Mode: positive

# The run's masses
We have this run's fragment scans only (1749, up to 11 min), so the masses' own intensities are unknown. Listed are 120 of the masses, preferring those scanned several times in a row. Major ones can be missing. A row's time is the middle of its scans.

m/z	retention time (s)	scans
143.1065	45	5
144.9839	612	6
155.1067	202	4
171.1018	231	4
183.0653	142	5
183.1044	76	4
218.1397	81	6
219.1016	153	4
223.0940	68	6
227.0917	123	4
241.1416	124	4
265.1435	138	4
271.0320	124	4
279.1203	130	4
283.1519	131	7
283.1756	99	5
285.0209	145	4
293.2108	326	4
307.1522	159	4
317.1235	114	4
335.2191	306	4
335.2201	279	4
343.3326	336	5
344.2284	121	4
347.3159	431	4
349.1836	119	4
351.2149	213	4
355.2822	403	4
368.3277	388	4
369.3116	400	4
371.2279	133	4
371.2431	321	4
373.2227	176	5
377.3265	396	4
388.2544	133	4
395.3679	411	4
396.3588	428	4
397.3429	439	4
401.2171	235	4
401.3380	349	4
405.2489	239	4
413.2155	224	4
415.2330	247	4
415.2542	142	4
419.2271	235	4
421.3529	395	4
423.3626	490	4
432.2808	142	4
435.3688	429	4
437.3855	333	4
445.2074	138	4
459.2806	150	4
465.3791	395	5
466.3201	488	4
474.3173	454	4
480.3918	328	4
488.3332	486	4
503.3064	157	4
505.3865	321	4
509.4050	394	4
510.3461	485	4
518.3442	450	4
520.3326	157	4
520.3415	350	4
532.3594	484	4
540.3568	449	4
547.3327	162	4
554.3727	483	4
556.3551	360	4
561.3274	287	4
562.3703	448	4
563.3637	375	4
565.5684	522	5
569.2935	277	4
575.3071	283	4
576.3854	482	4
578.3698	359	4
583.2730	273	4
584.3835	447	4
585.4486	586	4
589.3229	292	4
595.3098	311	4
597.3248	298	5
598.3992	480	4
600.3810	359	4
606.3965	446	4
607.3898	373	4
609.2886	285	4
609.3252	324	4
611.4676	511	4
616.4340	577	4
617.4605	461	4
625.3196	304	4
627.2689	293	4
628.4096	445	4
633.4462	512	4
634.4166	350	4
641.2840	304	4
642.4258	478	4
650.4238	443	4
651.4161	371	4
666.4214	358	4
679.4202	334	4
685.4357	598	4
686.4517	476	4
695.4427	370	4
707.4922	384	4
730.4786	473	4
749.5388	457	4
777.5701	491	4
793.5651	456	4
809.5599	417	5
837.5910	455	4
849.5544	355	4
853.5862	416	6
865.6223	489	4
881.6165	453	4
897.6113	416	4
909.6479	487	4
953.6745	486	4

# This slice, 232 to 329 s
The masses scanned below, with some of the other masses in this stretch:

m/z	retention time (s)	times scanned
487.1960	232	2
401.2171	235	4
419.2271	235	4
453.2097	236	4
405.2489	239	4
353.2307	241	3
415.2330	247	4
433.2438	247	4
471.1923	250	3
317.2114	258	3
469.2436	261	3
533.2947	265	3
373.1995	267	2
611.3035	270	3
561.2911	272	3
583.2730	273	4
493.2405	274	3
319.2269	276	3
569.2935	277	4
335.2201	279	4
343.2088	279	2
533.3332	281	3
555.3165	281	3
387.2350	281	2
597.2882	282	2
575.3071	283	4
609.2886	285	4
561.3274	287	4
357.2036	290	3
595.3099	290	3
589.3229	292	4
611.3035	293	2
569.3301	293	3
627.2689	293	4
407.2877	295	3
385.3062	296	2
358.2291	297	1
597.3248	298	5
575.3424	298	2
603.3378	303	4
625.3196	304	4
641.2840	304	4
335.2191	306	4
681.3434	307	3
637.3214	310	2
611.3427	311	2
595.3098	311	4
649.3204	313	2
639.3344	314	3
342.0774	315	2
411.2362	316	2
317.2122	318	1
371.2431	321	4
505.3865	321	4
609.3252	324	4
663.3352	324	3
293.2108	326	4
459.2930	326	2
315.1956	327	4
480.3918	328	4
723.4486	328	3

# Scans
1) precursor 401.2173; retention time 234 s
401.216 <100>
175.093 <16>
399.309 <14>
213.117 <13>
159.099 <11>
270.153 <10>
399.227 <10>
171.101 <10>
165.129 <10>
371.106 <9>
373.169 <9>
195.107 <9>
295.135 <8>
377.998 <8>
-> Ion formula probably C20H33O8+. A better scan would help confirm this.

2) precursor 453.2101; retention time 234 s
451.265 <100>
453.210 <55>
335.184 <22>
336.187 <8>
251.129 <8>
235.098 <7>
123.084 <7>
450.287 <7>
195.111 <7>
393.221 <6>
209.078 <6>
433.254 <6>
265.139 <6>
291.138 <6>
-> Ion formula probably C21H34NaO9+. This ion alone may not settle the call. Much of the strong signal is not assigned to this ion.

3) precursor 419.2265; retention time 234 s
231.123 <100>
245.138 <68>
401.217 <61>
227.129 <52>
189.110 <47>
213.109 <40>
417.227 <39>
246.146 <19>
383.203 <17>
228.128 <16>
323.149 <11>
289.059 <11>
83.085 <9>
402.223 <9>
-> Ion formula probably C20H35O9+.
Fragment ions: 83.085: C6H11+; 231.123: C11H19O5+; 245.138: C12H21O5+; 323.149: C17H23O6+; 401.217: C20H33O8+ loss of H2O

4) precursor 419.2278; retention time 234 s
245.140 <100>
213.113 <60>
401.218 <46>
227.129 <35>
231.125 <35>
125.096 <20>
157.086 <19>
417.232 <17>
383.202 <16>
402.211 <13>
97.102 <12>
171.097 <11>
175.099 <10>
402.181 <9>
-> Ion formula probably C21H31N4O5+. A better scan would help confirm this. (p = 0.80).
Fragment ions: 125.096: C8H13O+; 157.086: C8H13O3+; 175.099: C11H13NO+•; 227.129: C13H15N4+; 231.125: C14H17NO2+•; 245.140: C15H19NO2+•; 401.218: C21H29N4O4+ loss of H2O

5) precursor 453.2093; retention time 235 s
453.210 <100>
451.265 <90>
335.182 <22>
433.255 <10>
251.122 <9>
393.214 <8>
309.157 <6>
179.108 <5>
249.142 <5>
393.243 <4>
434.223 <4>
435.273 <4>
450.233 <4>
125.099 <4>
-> Ion formula probably C21H34NaO9+. This ion alone may not settle the call.

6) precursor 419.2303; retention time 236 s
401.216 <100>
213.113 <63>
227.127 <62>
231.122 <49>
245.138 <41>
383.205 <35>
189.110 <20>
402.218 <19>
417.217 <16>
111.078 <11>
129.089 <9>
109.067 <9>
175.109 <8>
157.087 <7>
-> Ion formula probably C20H35O9+.
Fragment ions: 213.113: C11H17O4+; 227.127: C12H19O4+; 231.122: C11H19O5+; 245.138: C12H21O5+; 383.205: C20H31O7+ loss of 2 H2O; 401.216: C20H33O8+ loss of H2O

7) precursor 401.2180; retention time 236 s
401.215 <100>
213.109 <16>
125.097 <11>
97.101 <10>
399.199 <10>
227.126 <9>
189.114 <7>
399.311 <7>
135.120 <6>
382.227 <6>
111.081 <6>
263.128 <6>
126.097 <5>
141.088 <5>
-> Ion formula probably C20H33O8+. A better scan would help confirm this.

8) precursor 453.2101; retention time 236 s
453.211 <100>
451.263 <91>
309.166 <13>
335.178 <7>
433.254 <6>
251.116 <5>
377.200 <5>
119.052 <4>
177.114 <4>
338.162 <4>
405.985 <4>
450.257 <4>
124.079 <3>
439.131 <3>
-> Ion formula probably C21H34NaO9+. This ion alone may not settle the call.

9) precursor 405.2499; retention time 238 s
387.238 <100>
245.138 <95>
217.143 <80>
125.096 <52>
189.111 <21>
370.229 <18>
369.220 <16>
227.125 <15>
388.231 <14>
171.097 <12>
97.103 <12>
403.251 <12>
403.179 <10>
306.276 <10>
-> Ion formula probably C20H37O8+.
Fragment ions: 125.096: C8H13O+; 189.111: C9H17O4+; 217.143: C11H21O4+; 245.138: C12H21O5+; 387.238: C20H35O7+ loss of H2O

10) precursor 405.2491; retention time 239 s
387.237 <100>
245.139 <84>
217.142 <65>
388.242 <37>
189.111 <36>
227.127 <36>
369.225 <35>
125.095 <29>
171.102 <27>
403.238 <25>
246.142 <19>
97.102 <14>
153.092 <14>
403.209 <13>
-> Ion formula probably C20H37O8+. A better scan would help confirm this. (p = 0.79).
Fragment ions: 97.102: C7H13+; 125.095: C8H13O+; 189.111: C9H17O4+; 217.142: C11H21O4+; 227.127: C12H19O4+; 369.225: C20H33O6+ loss of 2 H2O; 387.237: C20H35O7+ loss of H2O

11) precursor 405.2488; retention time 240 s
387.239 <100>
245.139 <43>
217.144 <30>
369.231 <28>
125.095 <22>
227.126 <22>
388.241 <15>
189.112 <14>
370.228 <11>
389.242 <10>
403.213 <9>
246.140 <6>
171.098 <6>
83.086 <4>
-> Ion formula probably C20H37O8+. A better scan would help confirm this. (p = 0.79).
Fragment ions: 83.086: C6H11+; 189.112: C9H17O4+; 217.144: C11H21O4+; 245.139: C12H21O5+; 387.239: C20H35O7+ loss of H2O

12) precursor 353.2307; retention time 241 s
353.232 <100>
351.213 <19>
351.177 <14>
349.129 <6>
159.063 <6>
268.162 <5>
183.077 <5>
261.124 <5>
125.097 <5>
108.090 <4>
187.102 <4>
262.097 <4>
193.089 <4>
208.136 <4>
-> Ion formula probably C20H33O5+. A better scan would help confirm this.

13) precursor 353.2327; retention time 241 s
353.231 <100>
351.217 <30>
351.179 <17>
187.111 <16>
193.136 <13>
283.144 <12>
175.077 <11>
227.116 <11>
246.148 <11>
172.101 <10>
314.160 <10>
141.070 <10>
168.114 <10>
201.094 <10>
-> Ion formula probably C20H33O5+.

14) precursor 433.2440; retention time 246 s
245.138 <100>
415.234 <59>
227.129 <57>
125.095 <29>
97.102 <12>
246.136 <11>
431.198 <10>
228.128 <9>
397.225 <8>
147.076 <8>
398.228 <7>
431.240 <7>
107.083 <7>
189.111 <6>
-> Ion formula probably C21H37O9+. A better scan would help confirm this. (p = 0.74).
Fragment ions: 97.102: C7H13+; 125.095: C8H13O+; 189.111: C9H17O4+; 245.138: C12H21O5+; 415.234: C21H35O8+ loss of H2O

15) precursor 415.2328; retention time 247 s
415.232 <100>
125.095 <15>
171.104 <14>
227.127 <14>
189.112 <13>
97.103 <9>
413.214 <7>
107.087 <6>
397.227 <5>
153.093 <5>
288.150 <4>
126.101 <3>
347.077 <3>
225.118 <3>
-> Ion formula probably C21H35O8+. May be an in-source fragment.

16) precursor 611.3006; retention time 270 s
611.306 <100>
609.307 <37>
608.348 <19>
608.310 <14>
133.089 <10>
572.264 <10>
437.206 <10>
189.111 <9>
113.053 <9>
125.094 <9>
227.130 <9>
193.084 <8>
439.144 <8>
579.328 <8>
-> Unassigned.

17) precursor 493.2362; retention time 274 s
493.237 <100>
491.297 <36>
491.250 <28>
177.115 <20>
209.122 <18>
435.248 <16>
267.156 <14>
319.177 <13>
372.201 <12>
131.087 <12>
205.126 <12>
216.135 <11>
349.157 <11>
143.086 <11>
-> Unassigned.

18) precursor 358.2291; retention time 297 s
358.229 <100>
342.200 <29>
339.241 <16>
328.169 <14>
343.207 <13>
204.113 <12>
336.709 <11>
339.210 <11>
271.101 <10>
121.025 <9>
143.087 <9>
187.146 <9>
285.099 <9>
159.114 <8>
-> Ion formula probably C24H28N3+. A better scan would help confirm this.

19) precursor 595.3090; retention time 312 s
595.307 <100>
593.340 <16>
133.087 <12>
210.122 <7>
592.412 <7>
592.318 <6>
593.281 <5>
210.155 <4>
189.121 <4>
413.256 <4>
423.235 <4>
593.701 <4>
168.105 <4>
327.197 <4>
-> Ion formula probably C30H44N4NaO7+. This ion alone may not settle the call.

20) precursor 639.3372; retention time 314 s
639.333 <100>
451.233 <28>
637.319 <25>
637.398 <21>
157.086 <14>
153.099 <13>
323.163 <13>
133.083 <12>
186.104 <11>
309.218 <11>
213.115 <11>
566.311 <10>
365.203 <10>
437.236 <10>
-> Ion formula probably C31H52NaO12+. A better scan would help confirm this.

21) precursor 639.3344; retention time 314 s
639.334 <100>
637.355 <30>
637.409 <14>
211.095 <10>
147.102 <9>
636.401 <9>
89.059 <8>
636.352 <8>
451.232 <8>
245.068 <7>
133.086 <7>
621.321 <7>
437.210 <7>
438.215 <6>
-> Ion formula probably C31H52NaO12+. A better scan would help confirm this.

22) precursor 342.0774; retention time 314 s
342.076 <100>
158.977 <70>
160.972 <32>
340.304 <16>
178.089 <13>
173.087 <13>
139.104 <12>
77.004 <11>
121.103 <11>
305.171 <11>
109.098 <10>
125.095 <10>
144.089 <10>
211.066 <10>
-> Ion formula probably C15H18Cl2N3O2+.

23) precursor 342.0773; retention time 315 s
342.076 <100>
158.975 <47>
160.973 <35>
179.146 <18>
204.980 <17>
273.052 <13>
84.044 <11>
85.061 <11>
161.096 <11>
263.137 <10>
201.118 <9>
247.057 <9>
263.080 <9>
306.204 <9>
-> Tentatively Propiconazole, CCCC1COC(Cn2cncn2)(c2ccc(Cl)cc2Cl)O1 (C15H17Cl2N3O2, [M+H]+).

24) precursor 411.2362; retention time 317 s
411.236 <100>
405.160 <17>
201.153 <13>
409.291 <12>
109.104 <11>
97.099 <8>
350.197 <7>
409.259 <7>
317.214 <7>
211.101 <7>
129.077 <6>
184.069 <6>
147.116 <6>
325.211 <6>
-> Ion formula probably C22H35O7+. A better scan would help confirm this.

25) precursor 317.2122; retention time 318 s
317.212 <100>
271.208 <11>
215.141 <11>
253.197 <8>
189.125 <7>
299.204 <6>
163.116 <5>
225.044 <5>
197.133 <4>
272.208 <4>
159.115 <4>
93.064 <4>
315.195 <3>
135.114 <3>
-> Ion formula probably C20H29O3+.

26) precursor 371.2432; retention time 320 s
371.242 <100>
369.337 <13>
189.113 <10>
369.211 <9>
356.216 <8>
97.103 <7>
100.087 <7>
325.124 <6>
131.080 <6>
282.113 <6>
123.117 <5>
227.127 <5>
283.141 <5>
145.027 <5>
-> Ion formula probably C20H35O6+. A better scan would help confirm this.

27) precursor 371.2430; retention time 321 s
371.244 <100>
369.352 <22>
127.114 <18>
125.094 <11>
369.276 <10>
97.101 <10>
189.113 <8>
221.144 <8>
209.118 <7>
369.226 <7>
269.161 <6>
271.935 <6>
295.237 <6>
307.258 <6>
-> Ion formula probably C20H35O6+. A better scan would help confirm this.

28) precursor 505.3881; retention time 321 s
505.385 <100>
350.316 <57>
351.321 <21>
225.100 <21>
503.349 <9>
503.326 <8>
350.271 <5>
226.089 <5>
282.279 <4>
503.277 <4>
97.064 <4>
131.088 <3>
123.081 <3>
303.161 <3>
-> Ion formula probably C31H53O5+. A better scan would help confirm this.

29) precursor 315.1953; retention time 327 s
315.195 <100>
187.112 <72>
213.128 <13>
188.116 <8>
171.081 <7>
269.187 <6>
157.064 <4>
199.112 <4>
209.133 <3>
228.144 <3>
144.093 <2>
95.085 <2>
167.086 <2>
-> Tentative: 1,4a-dimethyl-9-oxo-7-propan-2-yl-3,4,10,10a-tetrahydro-2H-phenanthrene-1-carboxylic acid (C20H26O3, [M+H]+), CC(C)c1ccc2c(c1)C(=O)CC1C(C)(C(=O)O)CCCC21C, or a close isomer. Belongs to Lipids and lipid-like molecules / Prenol lipids.
Fragment ions: 157.064: C11H9O+; 171.081: C12H11O+; 187.112: C13H15O+; 199.112: C14H15O+; 209.133: C16H17+; 213.128: C15H17O+; 315.195: C20H27O3+ (precursor)

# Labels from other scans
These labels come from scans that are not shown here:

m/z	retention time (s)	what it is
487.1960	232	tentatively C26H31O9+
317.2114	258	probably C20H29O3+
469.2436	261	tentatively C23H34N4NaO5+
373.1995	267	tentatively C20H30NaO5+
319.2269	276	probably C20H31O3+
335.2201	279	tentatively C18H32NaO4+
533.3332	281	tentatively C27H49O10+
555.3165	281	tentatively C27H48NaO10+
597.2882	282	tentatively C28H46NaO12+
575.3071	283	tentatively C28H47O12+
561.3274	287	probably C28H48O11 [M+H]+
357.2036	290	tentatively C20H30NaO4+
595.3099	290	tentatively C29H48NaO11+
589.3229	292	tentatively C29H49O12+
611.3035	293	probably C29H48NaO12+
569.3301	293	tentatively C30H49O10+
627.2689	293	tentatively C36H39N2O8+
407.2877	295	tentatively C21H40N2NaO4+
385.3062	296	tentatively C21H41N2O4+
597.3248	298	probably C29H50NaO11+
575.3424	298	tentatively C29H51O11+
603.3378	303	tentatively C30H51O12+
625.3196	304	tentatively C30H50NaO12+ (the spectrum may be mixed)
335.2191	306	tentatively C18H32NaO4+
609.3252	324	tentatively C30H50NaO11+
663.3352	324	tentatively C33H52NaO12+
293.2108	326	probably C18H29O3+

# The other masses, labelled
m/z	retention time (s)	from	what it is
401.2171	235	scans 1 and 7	tentatively C20H33O8+
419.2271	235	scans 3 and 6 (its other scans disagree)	tentatively C20H35O9+
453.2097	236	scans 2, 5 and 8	tentatively C21H34NaO9+ (the spectrum may be mixed)
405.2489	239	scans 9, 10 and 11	tentatively C20H37O8+
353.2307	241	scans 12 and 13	tentatively C20H33O5+
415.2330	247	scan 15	tentatively C21H35O8+
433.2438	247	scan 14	tentatively C21H37O9+
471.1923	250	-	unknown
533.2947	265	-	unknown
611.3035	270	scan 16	unknown
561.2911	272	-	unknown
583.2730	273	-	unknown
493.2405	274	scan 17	unknown
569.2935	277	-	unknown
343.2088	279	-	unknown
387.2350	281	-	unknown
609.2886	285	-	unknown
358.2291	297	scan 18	tentatively C24H28N3+
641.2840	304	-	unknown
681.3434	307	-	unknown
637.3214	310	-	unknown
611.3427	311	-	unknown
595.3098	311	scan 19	tentatively C30H44N4NaO7+
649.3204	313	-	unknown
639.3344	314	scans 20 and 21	tentatively C31H52NaO12+
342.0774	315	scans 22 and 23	tentatively Propiconazole, C15H17Cl2N3O2 [M+H]+
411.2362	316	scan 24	tentatively C22H35O7+
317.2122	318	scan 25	tentatively C20H29O3+
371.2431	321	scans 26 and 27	tentatively C20H35O6+
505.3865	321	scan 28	tentatively C31H53O5+
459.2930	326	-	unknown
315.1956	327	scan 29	tentatively 1,4a-dimethyl-9-oxo-7-propan-2-yl-3,4,10,10a-tetrahydro-2H-phenanthrene-1-carboxylic acid or an isomer, C20H26O3 [M+H]+
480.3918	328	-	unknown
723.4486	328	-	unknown